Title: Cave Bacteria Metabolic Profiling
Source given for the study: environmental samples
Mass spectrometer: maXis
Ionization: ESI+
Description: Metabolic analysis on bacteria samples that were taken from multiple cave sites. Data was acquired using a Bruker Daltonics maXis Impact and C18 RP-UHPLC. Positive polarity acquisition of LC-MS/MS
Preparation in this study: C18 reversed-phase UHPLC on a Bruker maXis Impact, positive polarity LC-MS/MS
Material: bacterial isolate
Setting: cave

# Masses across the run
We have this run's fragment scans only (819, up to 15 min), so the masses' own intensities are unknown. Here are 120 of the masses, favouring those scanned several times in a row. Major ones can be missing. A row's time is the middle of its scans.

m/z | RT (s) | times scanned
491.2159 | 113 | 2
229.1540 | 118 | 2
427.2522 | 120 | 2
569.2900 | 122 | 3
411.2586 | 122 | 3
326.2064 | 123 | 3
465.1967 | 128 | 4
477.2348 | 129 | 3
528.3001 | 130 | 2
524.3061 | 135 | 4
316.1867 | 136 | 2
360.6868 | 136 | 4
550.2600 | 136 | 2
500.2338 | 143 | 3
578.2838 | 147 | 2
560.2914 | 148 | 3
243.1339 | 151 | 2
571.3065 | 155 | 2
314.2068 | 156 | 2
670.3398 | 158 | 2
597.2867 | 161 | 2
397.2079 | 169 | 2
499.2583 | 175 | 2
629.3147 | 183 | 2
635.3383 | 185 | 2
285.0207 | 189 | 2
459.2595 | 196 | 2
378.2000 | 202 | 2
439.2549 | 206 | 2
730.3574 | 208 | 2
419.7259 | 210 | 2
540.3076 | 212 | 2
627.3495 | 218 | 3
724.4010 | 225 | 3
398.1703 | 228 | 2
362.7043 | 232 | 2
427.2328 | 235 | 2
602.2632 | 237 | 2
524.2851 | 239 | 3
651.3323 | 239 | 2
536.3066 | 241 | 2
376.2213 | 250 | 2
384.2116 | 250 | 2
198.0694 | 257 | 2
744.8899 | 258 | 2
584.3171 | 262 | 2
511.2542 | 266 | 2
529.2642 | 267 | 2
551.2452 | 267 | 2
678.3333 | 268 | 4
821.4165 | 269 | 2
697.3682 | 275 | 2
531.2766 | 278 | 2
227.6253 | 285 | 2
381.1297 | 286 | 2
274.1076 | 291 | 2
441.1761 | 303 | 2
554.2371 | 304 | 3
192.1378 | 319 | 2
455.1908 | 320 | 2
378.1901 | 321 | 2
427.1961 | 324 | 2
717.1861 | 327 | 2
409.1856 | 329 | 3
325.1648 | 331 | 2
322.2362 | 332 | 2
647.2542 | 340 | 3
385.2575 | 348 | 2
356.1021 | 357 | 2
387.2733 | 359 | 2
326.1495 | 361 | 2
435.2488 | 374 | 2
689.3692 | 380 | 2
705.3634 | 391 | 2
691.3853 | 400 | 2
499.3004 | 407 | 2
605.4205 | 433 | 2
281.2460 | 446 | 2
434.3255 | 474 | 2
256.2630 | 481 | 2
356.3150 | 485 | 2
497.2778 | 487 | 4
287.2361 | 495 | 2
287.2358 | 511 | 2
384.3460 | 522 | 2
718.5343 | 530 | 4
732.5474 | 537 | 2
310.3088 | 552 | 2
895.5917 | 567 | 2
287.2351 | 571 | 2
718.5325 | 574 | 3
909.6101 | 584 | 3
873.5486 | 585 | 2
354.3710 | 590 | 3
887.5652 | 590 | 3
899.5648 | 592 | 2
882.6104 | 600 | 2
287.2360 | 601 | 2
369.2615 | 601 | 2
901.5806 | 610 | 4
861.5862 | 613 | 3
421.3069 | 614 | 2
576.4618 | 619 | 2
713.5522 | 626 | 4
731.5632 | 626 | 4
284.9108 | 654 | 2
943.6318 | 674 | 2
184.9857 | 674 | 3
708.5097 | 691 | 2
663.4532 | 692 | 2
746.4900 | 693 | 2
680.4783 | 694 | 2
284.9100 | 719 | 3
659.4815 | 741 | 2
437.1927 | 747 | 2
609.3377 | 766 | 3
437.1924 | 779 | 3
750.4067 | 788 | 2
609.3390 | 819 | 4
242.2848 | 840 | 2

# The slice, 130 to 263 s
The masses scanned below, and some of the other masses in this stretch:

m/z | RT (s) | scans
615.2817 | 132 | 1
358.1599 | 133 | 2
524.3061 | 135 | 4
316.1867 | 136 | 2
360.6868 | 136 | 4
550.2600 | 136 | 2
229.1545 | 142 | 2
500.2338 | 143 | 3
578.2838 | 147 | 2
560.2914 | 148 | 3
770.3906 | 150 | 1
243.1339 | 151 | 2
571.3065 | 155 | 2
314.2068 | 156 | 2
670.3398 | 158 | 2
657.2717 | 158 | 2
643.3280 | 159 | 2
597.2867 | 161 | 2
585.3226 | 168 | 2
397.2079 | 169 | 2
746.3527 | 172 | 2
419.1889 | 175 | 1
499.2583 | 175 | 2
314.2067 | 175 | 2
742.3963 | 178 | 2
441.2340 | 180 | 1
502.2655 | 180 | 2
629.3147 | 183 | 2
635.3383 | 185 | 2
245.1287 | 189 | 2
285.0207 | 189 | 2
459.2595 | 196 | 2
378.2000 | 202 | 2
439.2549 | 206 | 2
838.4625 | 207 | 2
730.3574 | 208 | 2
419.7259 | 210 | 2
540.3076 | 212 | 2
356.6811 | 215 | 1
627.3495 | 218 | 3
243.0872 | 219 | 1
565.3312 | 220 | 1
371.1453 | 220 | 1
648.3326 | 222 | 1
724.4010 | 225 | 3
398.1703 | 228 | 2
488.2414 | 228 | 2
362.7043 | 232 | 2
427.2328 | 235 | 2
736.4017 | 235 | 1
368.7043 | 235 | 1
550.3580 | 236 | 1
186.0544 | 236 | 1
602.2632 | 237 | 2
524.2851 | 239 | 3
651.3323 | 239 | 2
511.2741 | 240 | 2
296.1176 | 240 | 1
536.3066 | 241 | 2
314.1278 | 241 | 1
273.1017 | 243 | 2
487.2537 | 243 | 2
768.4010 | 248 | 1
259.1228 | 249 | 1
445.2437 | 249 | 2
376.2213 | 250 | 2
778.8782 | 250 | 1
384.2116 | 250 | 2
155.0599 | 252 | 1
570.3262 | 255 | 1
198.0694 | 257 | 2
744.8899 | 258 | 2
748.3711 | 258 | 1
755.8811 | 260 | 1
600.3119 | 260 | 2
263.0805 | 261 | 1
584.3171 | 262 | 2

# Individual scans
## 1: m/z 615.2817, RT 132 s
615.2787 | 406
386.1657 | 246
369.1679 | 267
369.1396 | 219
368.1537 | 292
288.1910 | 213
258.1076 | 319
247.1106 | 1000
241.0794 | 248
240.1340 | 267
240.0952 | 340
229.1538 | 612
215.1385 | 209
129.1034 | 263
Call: C26H43N6O9S+; most likely C26H42N6O9S as [M+H]+. No structure assigned. Confidence 0.74.
Structure candidates for C26H42N6O9S [M+H]+, most likely first:
- CSCCC(NC(=O)C1CCCN1C(=O)C(CCC(=O)O)NC(=O)C(CCCCN)NC(=O)C1CCC(=O)N1)C(=O)O (in silico) 0.17
- not listed 0.83
Peak formulas, by exact mass:
- m/z 129.1034 C6H13N2O+
- m/z 215.1385 C10H19N2O3+
- m/z 229.1538 C11H21N2O3+
- m/z 240.1340 C11H18N3O3+
- m/z 288.1910 C13H26N3O4+
- m/z 615.2787 C26H43N6O9S+ (precursor)

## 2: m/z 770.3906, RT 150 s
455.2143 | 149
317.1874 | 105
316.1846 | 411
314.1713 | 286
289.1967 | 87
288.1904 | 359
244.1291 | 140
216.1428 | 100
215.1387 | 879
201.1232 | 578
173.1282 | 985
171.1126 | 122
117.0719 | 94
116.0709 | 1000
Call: Low-mass fragments fit 116.0709 C5H10NO2+.

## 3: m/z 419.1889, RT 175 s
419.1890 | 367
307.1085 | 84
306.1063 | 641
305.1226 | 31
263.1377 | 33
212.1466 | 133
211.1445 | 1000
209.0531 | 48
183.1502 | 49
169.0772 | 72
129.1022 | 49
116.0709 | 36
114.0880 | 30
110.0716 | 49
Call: C18H28N4NaO6+; most likely C18H28N4O6 as [M+Na]+. No structure assigned. This ion alone may not settle the call. Confidence 0.72.
Peak formulas, by exact mass:
- m/z 110.0716 C5H8N3+
- m/z 129.1022 C6H13N2O+
- m/z 169.0772 C11H9N2+
- m/z 183.1502 C10H19N2O+
- m/z 419.1890 C18H28N4NaO6+ (precursor)

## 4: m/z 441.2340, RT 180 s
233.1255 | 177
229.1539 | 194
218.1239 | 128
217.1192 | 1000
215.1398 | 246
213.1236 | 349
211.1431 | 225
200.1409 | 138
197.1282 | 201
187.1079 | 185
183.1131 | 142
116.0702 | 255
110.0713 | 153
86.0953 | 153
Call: Low-mass fragments fit 116.0702 C5H10NO2+, 86.0953 C5H12N+. Possible markers: 86.0953 (leucine or isoleucine immonium).

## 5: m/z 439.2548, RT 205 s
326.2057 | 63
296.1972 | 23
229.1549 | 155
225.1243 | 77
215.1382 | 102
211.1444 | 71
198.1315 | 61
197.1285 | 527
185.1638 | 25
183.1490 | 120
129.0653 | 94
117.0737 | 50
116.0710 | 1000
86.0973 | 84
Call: C21H35N4O6+; most likely C21H34N4O6 as [M+H]+. No structure assigned. Confidence 0.86.
Peak formulas, by exact mass:
- m/z 86.0973 C5H12N+
- m/z 116.0710 C5H10NO2+
- m/z 129.0653 C5H9N2O2+
- m/z 183.1490 C10H19N2O+
- m/z 197.1285 C10H17N2O2+
- m/z 211.1444 C11H19N2O2+
- m/z 215.1382 C10H19N2O3+
- m/z 225.1243 C11H17N2O3+
- m/z 229.1549 C11H21N2O3+
- m/z 326.2057 C16H28N3O4+

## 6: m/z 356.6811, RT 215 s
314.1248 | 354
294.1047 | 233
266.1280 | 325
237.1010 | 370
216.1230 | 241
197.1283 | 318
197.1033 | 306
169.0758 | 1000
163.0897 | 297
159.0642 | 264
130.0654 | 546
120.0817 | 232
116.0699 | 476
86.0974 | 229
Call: Low-mass fragments fit 116.0699 C5H10NO2+, 86.0974 C5H12N+. Possible markers: 86.0974 (leucine or isoleucine immonium).

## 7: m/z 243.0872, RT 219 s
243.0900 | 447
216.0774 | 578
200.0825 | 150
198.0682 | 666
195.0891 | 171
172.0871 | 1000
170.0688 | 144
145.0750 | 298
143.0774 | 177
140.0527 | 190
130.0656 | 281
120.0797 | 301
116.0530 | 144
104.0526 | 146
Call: [M+H]+ of C12H10N4O2, probably lumichrome, Cc1cc2nc3[nH]c(=O)[nH]c(=O)c3nc2cc1C. Confidence 0.77.
Structure candidates for C12H10N4O2 [M+H]+, most likely first:
- lumichrome, Cc1cc2nc3[nH]c(=O)[nH]c(=O)c3nc2cc1C 0.77
- Cc1ccc2nc3c(=O)[nH][nH]c(=O)c3nc2c1C 0.06
- Cc1cc2nc3[nH]c(=O)c(=O)[nH]c3nc2cc1C 0.04
- 6,9-dimethyl-1H-benzo[g]pteridine-2,4-dione, Cc1ccc(C)c2nc3c(=O)[nH]c(=O)[nH]c3nc12 0.03
- not listed 0.10
Peak formulas, by exact mass:
- m/z 130.0656 C9H8N+
- m/z 145.0750 C9H9N2+
- m/z 172.0871 C10H10N3+
- m/z 198.0682 C11H8N3O+
- m/z 200.0825 C11H10N3O+
- m/z 216.0774 C11H10N3O2+
- m/z 243.0900 C12H11N4O2+ (precursor)

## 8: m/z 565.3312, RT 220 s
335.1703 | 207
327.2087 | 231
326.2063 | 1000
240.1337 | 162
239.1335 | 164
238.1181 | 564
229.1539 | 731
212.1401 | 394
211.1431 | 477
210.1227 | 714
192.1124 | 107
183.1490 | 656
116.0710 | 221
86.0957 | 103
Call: C27H45N6O7+; most likely C27H44N6O7 as [M+H]+. No structure assigned. Confidence 0.95.
Peak formulas, by exact mass:
- m/z 86.0957 C5H12N+
- m/z 116.0710 C5H10NO2+
- m/z 183.1490 C10H19N2O+
- m/z 192.1124 C10H14N3O+
- m/z 210.1227 C10H16N3O2+
- m/z 211.1431 C11H19N2O2+
- m/z 212.1401 C10H18N3O2+
- m/z 229.1539 C11H21N2O3+
- m/z 238.1181 C11H16N3O3+
- m/z 239.1335 C7H19N4O5+
- m/z 240.1337 C11H18N3O3+

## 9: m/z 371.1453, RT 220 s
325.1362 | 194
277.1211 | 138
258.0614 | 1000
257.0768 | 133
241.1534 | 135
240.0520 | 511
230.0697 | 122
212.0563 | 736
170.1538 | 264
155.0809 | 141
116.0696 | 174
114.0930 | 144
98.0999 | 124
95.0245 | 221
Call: Candidate ion formulas, none certain: C16H23N2O8+, score 0.61. Top candidate: [M+H]+ of C16H22N2O8. If C16H23N2O8+: fragment formulas: 325.1362 C15H21N2O6+, 277.1211 C14H17N2O4+, 258.0614 C10H12NO7+, 257.0768 C10H13N2O6+, 241.1534 C12H21N2O3+, 240.0520 C10H10NO6+, 212.0563 C9H10NO5+, 170.1538 C10H20NO+, 155.0809 C7H11N2O2+, 116.0696 C5H10NO2+, 114.0930 C6H12NO+, 95.0245 C4H3N2O+.

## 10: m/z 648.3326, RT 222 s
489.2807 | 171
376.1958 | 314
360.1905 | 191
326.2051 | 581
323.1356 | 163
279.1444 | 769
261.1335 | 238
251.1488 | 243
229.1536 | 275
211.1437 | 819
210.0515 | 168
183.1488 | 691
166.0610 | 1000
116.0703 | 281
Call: Ion formula probably C30H46N7O9+. Confidence 0.56.
Peak formulas, by exact mass:
- m/z 116.0703 C5H10NO2+
- m/z 166.0610 C7H8N3O2+
- m/z 183.1488 C10H19N2O+
- m/z 211.1437 C11H19N2O2+
- m/z 229.1536 C11H21N2O3+

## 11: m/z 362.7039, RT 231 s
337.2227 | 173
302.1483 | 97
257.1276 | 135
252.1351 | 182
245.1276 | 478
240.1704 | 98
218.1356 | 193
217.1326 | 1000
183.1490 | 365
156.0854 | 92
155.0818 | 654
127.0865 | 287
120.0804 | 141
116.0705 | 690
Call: Low-mass fragments fit 116.0705 C5H10NO2+.

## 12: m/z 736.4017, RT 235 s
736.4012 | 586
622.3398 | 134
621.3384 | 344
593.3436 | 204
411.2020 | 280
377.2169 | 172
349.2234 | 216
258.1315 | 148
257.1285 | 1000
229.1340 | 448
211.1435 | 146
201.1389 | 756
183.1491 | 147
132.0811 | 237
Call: C38H54N7O8+; most likely C38H53N7O8 as [M+H]+. No structure assigned. Confidence 0.94.
Peak formulas, by exact mass:
- m/z 132.0811 C9H10N+
- m/z 183.1491 C10H19N2O+
- m/z 201.1389 C13H17N2+
- m/z 211.1435 C11H19N2O2+
- m/z 229.1340 C14H17N2O+
- m/z 257.1285 C15H17N2O2+
- m/z 736.4012 C38H54N7O8+ (precursor)

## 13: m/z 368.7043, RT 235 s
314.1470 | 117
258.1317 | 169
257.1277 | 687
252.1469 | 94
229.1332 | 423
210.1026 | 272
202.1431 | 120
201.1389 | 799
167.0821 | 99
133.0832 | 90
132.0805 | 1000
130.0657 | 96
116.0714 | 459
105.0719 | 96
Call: Low-mass fragments fit 116.0714 C5H10NO2+.

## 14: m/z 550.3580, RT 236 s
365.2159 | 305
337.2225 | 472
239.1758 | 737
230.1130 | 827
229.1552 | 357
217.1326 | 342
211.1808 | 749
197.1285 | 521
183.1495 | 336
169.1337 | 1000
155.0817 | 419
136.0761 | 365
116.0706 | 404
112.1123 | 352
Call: Low-mass fragments fit 116.0706 C5H10NO2+, 112.1123 C7H14N+.

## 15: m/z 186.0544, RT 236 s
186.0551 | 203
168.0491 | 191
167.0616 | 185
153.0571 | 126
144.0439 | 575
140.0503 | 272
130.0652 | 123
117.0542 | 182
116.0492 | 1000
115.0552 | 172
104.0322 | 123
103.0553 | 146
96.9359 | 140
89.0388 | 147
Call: C11H8NO2+; most likely C11H7NO2 as [M+H]+. No structure assigned. Confidence 0.80.
Structure candidates for C11H7NO2 [M+H]+, most likely first:
- [1,4]dioxino[2,3-h]isoquinoline, C1=COc2c(ccc3ccncc23)O1 0.12
- not listed 0.88
Peak formulas, by exact mass:
- m/z 89.0388 C7H5+
- m/z 103.0553 C8H7+
- m/z 115.0552 C9H7+
- m/z 116.0492 C8H6N+
- m/z 130.0652 C9H8N+
- m/z 140.0503 C10H6N+
- m/z 144.0439 C9H6NO+
- m/z 186.0551 C11H8NO2+ (precursor)

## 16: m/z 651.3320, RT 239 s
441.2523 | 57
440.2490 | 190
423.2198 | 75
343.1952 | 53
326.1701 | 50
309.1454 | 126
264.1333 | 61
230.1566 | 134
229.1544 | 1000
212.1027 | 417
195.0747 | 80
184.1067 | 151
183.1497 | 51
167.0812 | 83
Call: C30H47N6O10+; most likely C30H46N6O10 as [M+H]+. No structure assigned. Confidence 0.94.
Peak formulas, by exact mass:
- m/z 167.0812 C8H11N2O2+
- m/z 183.1497 C10H19N2O+
- m/z 212.1027 C9H14N3O3+
- m/z 229.1544 C11H21N2O3+

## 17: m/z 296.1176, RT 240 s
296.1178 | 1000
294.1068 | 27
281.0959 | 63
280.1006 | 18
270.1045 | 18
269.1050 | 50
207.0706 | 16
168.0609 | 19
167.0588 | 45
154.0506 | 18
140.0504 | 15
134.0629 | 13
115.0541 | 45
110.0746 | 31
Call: C20H14N3+; most likely C20H13N3 as [M+H]+. No structure assigned.

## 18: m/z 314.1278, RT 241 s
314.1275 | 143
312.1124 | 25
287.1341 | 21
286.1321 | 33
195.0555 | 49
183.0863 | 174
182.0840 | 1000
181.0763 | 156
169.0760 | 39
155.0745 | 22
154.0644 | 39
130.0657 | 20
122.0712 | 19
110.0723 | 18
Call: Tentatively 3-(9H-pyrido[3,4-b]indol-1-ylmethyl)-1,3-dihydroindol-2-one, O=C1Nc2ccccc2C1Cc1nccc2c1[nH]c1ccccc12 (C20H15N3O, [M+H]+). Confidence 0.64.
Structure candidates for C20H15N3O [M+H]+, most likely first:
- 3-(9H-pyrido[3,4-b]indol-1-ylmethyl)-1,3-dihydroindol-2-one, O=C1Nc2ccccc2C1Cc1nccc2c1[nH]c1ccccc12 0.64
- not listed 0.36
Peak formulas, by exact mass:
- m/z 181.0763 C12H9N2+
- m/z 195.0555 C12H7N2O+
- m/z 314.1275 C20H16N3O+ (precursor)

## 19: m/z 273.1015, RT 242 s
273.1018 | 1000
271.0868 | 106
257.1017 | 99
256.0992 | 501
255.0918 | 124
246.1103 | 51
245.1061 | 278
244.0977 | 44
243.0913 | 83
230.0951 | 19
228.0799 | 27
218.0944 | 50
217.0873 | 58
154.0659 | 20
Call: C18H13N2O+; most likely C18H12N2O as [M+H]+. No structure assigned. Confidence 0.91.
Structure candidates for C18H12N2O [M+H]+, most likely first:
- 5,7-dihydroindolo[2,3-b]carbazol-6-ol, Oc1c2[nH]c3ccccc3c2cc2c1[nH]c1ccccc12 0.34
- 3-(quinolin-4-ylmethylidene)-1H-indol-2-one, O=C1Nc2ccccc2C1=Cc1ccnc2ccccc12 0.08
- not listed 0.58
Peak formulas, by exact mass:
- m/z 154.0659 C11H8N+
- m/z 218.0944 C16H12N+
- m/z 228.0799 C17H10N+
- m/z 243.0913 C17H11N2+
- m/z 245.1061 C17H13N2+
- m/z 255.0918 C18H11N2+
- m/z 273.1018 C18H13N2O+ (precursor)

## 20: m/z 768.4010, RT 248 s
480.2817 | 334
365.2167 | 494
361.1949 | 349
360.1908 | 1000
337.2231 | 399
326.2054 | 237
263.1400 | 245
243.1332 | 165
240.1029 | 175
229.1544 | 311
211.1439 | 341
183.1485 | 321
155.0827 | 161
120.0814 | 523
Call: No confident match or formula.

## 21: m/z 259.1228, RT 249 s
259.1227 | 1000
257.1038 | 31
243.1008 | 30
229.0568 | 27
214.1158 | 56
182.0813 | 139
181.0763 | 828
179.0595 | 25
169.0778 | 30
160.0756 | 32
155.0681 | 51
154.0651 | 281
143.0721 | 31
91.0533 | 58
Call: C18H15N2+; most likely C18H14N2 as [M+H]+. No structure assigned. Confidence 0.94.
Structure candidates for C18H14N2 [M+H]+, most likely first:
- 1-benzyl-9H-pyrido[3,4-b]indole, c1ccc(Cc2nccc3c2[nH]c2ccccc23)cc1 0.16
- Marinoquinoline C, c1ccc(Cc2nc3ccccc3c3cc[nH]c23)cc1 0.07
- not listed 0.77
Peak formulas, by exact mass:
- m/z 91.0533 C7H7+
- m/z 154.0651 C11H8N+
- m/z 181.0763 C12H9N2+
- m/z 259.1227 C18H15N2+ (precursor)

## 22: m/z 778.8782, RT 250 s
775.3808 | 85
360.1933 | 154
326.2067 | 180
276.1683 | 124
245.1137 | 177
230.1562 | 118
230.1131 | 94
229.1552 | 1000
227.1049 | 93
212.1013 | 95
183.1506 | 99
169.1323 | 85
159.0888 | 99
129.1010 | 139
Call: Unknown.

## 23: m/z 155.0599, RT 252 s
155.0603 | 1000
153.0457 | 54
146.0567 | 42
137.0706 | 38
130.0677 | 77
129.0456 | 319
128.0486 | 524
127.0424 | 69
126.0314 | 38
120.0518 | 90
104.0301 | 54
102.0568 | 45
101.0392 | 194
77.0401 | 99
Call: C10H7N2+; most likely C10H6N2 as [M+H]+. No structure assigned. Confidence 0.93.
Peak formulas, by exact mass:
- m/z 77.0401 C6H5+
- m/z 101.0392 C8H5+
- m/z 128.0486 C9H6N+
- m/z 129.0456 C8H5N2+
- m/z 155.0603 C10H7N2+ (precursor)

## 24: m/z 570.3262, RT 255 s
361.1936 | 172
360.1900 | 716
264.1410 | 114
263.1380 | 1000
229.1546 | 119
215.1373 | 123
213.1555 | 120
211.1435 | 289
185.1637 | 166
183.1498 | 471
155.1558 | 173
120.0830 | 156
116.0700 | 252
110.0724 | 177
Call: C30H44N5O6+; most likely C30H43N5O6 as [M+H]+. No structure assigned. A better scan would help confirm this. Confidence 0.80.
Structure candidates for C30H43N5O6 [M+H]+, most likely first:
- CC(C)CC(N)C(=O)N1CCCC1C(=O)N1CCCC1C(=O)N1CCCC1C(=O)NC(Cc1ccccc1)C(=O)O 0.17
- CCC(C)C(NC(=O)C1CCCN1)C(=O)N1CCCC1C(=O)N1CCCC1C(=O)NC(Cc1ccccc1)C(=O)O (in silico) 0.03
- not listed 0.80
Peak formulas, by exact mass:
- m/z 116.0700 C5H10NO2+
- m/z 155.1558 C9H19N2+
- m/z 183.1498 C10H19N2O+
- m/z 185.1637 C10H21N2O+
- m/z 211.1435 C11H19N2O2+
- m/z 229.1546 C11H21N2O3+

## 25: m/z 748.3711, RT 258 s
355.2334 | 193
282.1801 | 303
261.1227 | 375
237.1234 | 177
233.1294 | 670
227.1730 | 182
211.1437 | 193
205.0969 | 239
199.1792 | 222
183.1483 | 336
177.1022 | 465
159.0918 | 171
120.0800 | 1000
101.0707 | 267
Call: Ion formula probably C39H51N6O9+. What was isolated is the M+1 isotope of that ion. Confidence 0.62.

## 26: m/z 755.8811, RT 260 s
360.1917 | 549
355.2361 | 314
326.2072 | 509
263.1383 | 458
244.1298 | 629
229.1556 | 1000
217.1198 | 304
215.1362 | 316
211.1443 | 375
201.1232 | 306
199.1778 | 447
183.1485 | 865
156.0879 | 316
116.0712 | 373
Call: Low-mass fragments fit 116.0712 C5H10NO2+.

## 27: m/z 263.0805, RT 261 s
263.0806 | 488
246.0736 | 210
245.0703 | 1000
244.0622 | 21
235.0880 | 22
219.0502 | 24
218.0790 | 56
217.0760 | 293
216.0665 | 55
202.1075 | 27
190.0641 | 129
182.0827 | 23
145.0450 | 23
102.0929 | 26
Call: C16H11N2O2+; most likely C16H10N2O2 as [M+H]+. No structure assigned. Confidence 0.88.
Structure candidates for C16H10N2O2 [M+H]+, most likely first:
- 5,12-dihydroquinolino[4,3-b]quinoline-6,7-dione, O=c1[nH]c2ccccc2c2[nH]c3ccccc3c(=O)c12 0.10
- 5,8-dihydroquinolino[3,4-c]quinoline-6,7-dione, O=c1[nH]c2ccccc2c2c1c(=O)[nH]c1ccccc12 0.08
- 6H-indolo[2,3-b]quinoline-4-carboxylic acid, O=C(O)c1cccc2cc3c(nc12)[nH]c1ccccc13 0.05
- not listed 0.77
Peak formulas, by exact mass:
- m/z 190.0641 C14H8N+
- m/z 217.0760 C15H9N2+
- m/z 245.0703 C16H9N2O+
- m/z 263.0806 C16H11N2O2+ (precursor)

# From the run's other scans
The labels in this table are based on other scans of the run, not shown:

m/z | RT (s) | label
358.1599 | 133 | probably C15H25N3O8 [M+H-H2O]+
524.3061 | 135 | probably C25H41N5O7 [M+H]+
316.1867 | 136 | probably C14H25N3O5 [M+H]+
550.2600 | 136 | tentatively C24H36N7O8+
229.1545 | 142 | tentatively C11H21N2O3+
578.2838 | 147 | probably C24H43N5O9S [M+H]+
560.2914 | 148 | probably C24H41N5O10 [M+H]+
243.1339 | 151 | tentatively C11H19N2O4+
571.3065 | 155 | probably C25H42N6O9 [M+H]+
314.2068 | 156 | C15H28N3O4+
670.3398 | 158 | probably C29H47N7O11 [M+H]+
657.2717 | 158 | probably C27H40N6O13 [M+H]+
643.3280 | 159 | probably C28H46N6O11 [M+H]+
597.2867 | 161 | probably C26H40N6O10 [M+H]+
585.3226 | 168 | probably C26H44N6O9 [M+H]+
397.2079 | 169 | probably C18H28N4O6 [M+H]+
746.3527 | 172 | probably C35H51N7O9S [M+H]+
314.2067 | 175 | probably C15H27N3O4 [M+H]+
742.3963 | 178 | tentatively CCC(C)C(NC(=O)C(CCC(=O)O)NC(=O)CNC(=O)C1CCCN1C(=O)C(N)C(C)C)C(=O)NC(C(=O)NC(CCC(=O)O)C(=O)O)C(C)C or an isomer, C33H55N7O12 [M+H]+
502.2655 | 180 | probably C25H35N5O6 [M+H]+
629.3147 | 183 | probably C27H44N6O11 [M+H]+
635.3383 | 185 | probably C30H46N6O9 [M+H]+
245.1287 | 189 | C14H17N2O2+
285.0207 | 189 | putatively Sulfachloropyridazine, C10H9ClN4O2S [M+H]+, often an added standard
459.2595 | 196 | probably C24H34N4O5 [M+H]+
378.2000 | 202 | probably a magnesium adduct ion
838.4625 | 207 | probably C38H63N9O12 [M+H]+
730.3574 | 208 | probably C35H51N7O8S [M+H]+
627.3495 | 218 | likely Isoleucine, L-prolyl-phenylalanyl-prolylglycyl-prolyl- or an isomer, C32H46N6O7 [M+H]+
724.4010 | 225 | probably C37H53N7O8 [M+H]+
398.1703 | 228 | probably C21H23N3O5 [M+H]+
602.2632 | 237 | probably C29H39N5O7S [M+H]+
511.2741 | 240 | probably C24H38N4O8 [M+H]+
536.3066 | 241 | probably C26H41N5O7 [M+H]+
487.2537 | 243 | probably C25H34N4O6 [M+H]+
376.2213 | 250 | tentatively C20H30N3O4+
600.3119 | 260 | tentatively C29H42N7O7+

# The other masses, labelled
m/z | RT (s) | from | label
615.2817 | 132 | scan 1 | probably C26H42N6O9S [M+H]+
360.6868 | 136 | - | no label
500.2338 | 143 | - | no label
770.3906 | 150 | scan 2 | no label
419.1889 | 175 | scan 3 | probably C18H28N4O6 [M+Na]+
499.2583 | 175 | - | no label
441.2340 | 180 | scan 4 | no label
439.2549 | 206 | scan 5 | probably C21H34N4O6 [M+H]+
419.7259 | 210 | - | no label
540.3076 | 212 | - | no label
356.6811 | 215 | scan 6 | no label
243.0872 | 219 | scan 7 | likely lumichrome, C12H10N4O2 [M+H]+
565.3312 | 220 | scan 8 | probably C27H44N6O7 [M+H]+
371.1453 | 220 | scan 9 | no label
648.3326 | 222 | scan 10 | tentatively C30H46N7O9+
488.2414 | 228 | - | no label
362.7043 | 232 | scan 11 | no label
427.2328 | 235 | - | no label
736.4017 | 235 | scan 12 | probably C38H53N7O8 [M+H]+
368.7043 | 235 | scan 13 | no label
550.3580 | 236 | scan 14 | no label
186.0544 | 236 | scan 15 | probably C11H7NO2 [M+H]+
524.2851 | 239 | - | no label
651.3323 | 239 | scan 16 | probably C30H46N6O10 [M+H]+
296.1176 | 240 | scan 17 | probably C20H13N3 [M+H]+
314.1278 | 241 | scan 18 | tentatively 3-(9H-pyrido[3,4-b]indol-1-ylmethyl)-1,3-dihydroindol-2-one, C20H15N3O [M+H]+
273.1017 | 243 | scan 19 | probably C18H12N2O [M+H]+
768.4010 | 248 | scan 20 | no label
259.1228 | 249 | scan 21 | probably C18H14N2 [M+H]+
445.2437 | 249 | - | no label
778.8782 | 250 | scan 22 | no label
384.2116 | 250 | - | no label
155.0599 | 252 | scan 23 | probably C10H6N2 [M+H]+
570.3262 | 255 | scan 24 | probably C30H43N5O6 [M+H]+
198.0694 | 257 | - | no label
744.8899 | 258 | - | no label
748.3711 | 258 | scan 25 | perhaps an isotope peak of C39H51N6O9+
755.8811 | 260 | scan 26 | no label
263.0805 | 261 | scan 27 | probably C16H10N2O2 [M+H]+
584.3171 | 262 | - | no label